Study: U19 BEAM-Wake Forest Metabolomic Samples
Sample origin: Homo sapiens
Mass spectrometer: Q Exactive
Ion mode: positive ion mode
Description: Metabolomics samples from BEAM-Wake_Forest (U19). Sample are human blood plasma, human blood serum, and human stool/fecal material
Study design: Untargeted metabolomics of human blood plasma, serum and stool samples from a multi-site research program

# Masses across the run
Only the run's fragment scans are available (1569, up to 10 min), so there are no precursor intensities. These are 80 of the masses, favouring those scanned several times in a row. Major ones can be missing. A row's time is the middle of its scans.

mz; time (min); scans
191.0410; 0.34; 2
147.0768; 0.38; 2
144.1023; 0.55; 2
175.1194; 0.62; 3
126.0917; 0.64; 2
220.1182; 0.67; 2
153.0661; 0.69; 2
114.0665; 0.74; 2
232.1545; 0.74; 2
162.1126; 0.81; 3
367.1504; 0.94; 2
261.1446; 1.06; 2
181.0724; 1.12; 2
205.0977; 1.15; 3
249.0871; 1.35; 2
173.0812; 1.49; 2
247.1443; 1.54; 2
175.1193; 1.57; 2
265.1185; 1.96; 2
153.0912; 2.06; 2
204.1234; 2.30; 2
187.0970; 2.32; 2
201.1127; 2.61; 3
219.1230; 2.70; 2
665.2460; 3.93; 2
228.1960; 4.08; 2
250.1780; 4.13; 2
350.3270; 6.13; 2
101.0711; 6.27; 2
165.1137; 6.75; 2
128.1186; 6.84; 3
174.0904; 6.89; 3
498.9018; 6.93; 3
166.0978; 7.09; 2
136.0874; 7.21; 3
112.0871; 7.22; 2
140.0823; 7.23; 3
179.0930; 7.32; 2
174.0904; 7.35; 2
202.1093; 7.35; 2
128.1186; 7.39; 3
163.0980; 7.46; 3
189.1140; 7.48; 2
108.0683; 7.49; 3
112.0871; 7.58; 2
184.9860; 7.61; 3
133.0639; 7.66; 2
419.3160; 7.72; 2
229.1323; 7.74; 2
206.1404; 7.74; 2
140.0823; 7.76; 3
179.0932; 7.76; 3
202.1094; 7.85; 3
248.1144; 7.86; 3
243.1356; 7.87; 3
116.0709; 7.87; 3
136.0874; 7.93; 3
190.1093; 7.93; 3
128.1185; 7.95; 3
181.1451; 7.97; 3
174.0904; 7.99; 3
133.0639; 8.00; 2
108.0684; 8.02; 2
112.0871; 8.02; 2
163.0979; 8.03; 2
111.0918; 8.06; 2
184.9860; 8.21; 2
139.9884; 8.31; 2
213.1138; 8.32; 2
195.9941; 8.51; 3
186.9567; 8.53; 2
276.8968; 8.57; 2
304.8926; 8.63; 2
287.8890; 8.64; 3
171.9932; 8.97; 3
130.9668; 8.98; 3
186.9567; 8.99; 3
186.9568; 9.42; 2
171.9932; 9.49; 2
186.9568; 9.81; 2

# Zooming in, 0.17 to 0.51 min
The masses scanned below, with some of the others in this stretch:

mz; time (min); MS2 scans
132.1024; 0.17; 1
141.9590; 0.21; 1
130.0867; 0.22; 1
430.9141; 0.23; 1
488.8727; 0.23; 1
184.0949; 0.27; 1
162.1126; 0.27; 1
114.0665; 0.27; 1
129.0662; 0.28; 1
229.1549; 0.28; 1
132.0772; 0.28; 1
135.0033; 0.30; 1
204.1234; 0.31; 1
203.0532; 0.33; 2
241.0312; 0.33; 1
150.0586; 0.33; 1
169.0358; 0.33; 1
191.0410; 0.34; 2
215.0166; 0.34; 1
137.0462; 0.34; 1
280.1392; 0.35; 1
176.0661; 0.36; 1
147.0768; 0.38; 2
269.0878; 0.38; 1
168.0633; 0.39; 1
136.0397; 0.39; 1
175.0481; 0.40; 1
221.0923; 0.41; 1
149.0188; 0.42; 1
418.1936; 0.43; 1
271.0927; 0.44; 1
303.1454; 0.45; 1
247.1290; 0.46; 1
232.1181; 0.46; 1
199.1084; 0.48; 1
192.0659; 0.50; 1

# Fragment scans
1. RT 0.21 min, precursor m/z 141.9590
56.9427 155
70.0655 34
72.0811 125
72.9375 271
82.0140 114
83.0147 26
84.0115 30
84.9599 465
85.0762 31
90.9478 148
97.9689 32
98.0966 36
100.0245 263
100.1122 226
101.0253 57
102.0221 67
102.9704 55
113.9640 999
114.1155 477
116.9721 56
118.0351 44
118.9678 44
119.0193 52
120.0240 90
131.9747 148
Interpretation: Likely inorganic or metal-containing ion. (p = 0.80)

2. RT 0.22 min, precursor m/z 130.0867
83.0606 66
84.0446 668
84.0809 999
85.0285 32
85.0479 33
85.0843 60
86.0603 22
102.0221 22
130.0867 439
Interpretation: [M+H]+ of C6H11NO2; best candidate, uncertain: Pipecolic acid, O=C(O)C1CCCCN1. (p = 0.69). Class: Carboxylic acids and derivatives.
Peak formulas, by exact mass: 84.0446 = C4H6NO+; 84.0809 = C5H10N+; 130.0867 = C6H12NO2+ (precursor)
Chance of each structure for C6H11NO2 [M+H]+: Pipecolic acid, O=C(O)C1CCCCN1, p=0.69; not listed, p=0.31

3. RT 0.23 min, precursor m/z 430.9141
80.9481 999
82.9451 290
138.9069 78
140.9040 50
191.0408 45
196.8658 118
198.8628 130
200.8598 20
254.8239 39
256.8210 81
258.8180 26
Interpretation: Likely salt cluster ion. (p = 0.80)

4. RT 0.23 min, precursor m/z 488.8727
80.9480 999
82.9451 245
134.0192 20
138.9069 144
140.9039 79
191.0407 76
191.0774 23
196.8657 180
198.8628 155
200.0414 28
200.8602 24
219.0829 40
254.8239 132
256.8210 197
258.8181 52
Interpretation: Likely inorganic or metal-containing ion. (p = 0.80)

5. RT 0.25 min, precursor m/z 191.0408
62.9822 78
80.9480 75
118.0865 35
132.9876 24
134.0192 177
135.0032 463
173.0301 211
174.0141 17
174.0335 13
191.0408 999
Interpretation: Neutral losses: H2O to 173.0301. No formula scored well. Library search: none.

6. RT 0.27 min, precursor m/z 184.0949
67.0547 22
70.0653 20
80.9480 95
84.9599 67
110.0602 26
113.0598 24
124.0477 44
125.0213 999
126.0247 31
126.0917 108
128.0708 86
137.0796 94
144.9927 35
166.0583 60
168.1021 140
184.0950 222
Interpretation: [M+Na]+ of C7H15NO3; best candidate, uncertain: Carnitine, C[N+](C)(C)CC(O)CC(=O)O. This scan alone may not settle the call. (p = 0.50).
Peak formulas, by exact mass: 125.0213 = C4H6NaO3+; 126.0917 = C7H12NO+; 128.0708 = C6H10NO2+; 184.0950 = C7H15NNaO3+ (precursor)
Chance of each structure for C7H16NO3 [M+Na]+: Carnitine, C[N+](C)(C)CC(O)CC(=O)O, p=0.50; not listed, p=0.50

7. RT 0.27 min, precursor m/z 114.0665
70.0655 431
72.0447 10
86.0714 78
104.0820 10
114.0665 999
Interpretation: The ion is C4H8N3O+.

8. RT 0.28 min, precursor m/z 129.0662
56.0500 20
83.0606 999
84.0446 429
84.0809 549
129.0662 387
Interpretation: The ion is C5H9N2O2+. (p = 1.00). Class: Carboxylic acids and derivatives.
Peak formulas, by exact mass: 83.0606 = C4H7N2+; 84.0446 = C4H6NO+; 129.0662 = C5H9N2O2+ (precursor)

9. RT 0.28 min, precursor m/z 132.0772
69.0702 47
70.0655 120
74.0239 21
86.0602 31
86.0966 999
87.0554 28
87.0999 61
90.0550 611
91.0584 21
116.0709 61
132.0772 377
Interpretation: [M+H]+ of C4H9N3O2, probably Creatine, CN(CC(=O)O)C(=N)N.

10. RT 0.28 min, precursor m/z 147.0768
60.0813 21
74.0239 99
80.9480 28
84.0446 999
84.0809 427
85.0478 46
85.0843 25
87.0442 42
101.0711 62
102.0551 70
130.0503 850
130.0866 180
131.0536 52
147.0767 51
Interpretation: Level 2: Glutamine | C5H10N2O3 | [M+H]+ | NC(CCC(=N)O)C(=O)O. Class: Organic acids and derivatives / Carboxylic acids and derivatives.
Peak formulas, by exact mass: 84.0446 = C4H6NO+; 101.0711 = C4H9N2O+; 102.0551 = C4H8NO2+; 130.0503 = C5H8NO3+; 147.0767 = C5H11N2O3+ (precursor)

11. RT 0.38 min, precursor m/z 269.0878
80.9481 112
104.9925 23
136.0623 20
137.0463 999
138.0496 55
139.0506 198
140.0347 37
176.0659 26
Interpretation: Likely formula C10H12N4O5 ([M+H]+, ion C10H13N4O5+). (p = 1.00). Class: Purine nucleosides.
Peak formulas, by exact mass: 137.0463 = C5H5N4O+

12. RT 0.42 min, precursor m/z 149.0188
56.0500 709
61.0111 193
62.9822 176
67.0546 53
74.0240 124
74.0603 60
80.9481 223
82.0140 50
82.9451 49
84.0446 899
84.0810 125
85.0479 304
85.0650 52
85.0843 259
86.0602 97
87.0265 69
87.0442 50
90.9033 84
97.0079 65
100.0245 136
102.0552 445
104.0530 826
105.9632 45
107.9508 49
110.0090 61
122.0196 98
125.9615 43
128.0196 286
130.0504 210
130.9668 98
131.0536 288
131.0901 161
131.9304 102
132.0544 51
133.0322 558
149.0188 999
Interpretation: Small ions: 74.0240 C2H4NO2+. No formula scored well. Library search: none.

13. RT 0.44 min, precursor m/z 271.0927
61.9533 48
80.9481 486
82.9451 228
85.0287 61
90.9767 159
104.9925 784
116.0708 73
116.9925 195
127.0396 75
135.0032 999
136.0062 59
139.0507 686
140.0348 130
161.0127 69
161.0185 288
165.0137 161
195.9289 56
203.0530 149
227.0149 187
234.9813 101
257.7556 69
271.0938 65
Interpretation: Likely formula C11H14N2O6 ([M+H]+, ion C11H15N2O6+). (p = 0.91).
Peak formulas, by exact mass: 85.0287 = C4H5O2+; 116.0708 = C5H10NO2+; 116.9925 = C2HN2O4+; 127.0396 = C6H7O3+; 135.0032 = C2H3N2O5+; 139.0507 = C6H7N2O2+; 140.0348 = C6H6NO3+; 165.0137 = C3H5N2O6+; 271.0938 = C11H15N2O6+ (precursor)

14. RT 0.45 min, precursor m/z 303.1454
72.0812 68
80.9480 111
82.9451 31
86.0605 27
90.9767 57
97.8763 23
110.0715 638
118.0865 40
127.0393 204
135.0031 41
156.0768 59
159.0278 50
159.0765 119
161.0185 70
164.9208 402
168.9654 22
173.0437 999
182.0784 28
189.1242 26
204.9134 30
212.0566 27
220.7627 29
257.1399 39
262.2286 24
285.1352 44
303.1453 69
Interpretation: Ion formula probably C15H19N4O3+. Some main peaks are unassigned, so the spectrum may be mixed.

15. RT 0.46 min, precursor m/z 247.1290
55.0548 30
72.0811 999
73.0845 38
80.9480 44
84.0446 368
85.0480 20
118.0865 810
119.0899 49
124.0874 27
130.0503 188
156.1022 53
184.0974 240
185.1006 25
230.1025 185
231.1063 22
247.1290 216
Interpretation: [M+H]+ of C10H18N2O5, probably gamma-glutamylvaline, CC(C)C(NC(=O)CCC(N)C(=O)O)C(=O)O. (p = 0.70). Class: Carboxylic acids and derivatives.
Peak formulas, by exact mass: 72.0811 = C4H10N+ valine immonium; 84.0446 = C4H6NO+; 118.0865 = C5H12NO2+ (*NC(C(=O)O)C(C)C); 130.0503 = C5H8NO3+ (*C(=O)CCC(N)C(=O)O); 156.1022 = C8H14NO2+; 184.0974 = C9H14NO3+; 230.1025 = C10H16NO5+; 247.1290 = C10H19N2O5+ (precursor)
Chance of each structure for C10H18N2O5 [M+H]+: gamma-glutamylvaline, CC(C)C(NC(=O)CCC(N)C(=O)O)C(=O)O, p=0.70; 2-amino-5-[[(1S)-1-carboxybutyl]amino]-5-oxopentanoic acid, CCCC(NC(=O)CCC(N)C(=O)O)C(=O)O, p=0.04; not listed, p=0.26

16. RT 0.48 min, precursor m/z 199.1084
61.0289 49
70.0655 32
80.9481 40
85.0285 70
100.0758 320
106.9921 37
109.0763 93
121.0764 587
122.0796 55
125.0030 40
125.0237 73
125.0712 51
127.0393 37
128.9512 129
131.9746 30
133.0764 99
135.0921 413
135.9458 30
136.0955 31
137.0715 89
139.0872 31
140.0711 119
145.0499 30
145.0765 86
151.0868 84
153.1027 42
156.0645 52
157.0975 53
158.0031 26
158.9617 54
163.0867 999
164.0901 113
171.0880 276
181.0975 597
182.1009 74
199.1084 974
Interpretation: Likely formula C9H14N2O3 ([M+H]+, ion C9H15N2O3+). (p = 0.86).
Peak formulas, by exact mass: 61.0289 = C2H5O2+; 85.0285 = C4H5O2+; 100.0758 = C5H10NO+; 109.0763 = C6H9N2+; 121.0764 = C7H9N2+; 125.0237 = C6H5O3+; 125.0712 = C6H9N2O+; 133.0764 = C8H9N2+; 135.0921 = C8H11N2+; 137.0715 = C7H9N2O+; 140.0711 = C7H10NO2+; 145.0765 = C9H9N2+; 151.0868 = C8H11N2O+; 153.1027 = C8H13N2O+; 157.0975 = C7H13N2O2+; 163.0867 = C9H11N2O+; 181.0975 = C9H13N2O2+; 199.1084 = C9H15N2O3+ (precursor)
Chance of each structure for C9H14N2O3 [M+H]+: 2-Methyl-3-(2',3',4'-trihydroxybutyl)pyrazine, Cc1nccnc1CC(O)C(O)CO, p=0.25; 4-(6-methylpyrazin-2-yl)butane-1,2,3-triol, Cc1cncc(CC(O)C(O)CO)n1, p=0.17; not listed, p=0.58

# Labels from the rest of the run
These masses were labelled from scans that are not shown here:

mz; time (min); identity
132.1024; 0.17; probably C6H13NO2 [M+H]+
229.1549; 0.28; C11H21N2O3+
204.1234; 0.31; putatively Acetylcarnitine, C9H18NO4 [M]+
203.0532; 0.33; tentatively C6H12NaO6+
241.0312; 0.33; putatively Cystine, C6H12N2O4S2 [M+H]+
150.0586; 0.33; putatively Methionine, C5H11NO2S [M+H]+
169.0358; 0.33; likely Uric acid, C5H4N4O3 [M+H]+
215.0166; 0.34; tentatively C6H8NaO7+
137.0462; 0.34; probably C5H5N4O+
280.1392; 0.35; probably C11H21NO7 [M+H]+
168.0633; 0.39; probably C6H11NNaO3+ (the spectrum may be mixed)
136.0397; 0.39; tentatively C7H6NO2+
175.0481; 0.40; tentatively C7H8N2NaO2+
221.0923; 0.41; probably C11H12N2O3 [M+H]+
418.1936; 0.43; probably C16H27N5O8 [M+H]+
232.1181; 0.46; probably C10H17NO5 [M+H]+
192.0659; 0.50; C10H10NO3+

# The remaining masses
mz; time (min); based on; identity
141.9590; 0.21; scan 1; probably an inorganic or metal-containing ion
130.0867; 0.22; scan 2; tentatively Pipecolic acid, C6H11NO2 [M+H]+
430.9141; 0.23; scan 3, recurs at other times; probably a salt cluster ion (perhaps background, or a peak's tail)
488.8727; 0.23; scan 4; probably an inorganic or metal-containing ion
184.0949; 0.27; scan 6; tentatively Carnitine, C7H15NO3 [M+Na]+
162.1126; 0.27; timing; probably [M+H]+ of the molecule that gives 184.0949 (tentatively Carnitine)
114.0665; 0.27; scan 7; probably C4H8N3O+
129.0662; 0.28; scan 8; C5H9N2O2+
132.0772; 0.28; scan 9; likely Creatine, C4H9N3O2 [M+H]+
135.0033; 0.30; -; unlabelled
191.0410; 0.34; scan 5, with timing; probably [M+2Na-H]+ of the molecule that gives 147.0768 (putatively Glutamine)
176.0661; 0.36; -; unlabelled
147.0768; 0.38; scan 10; putatively Glutamine, C5H10N2O3 [M+H]+
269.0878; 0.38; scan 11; probably C10H12N4O5 [M+H]+
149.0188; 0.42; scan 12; unlabelled
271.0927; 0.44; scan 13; probably C11H14N2O6 [M+H]+
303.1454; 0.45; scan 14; tentatively C15H19N4O3+ (the spectrum may be mixed)
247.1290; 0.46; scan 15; likely gamma-glutamylvaline, C10H18N2O5 [M+H]+
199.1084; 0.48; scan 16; probably C9H14N2O3 [M+H]+

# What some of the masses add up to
- At 0.27 min, 2 masses probably come from one molecule, tentatively Carnitine (C7H15NO3): 184.0949 [M+Na]+ and 162.1126 [M+H]+.
- At 0.38 min, 2 masses probably come from one molecule, putatively Glutamine (C5H10N2O3): 147.0768 [M+H]+ and 191.0410 [M+2Na-H]+.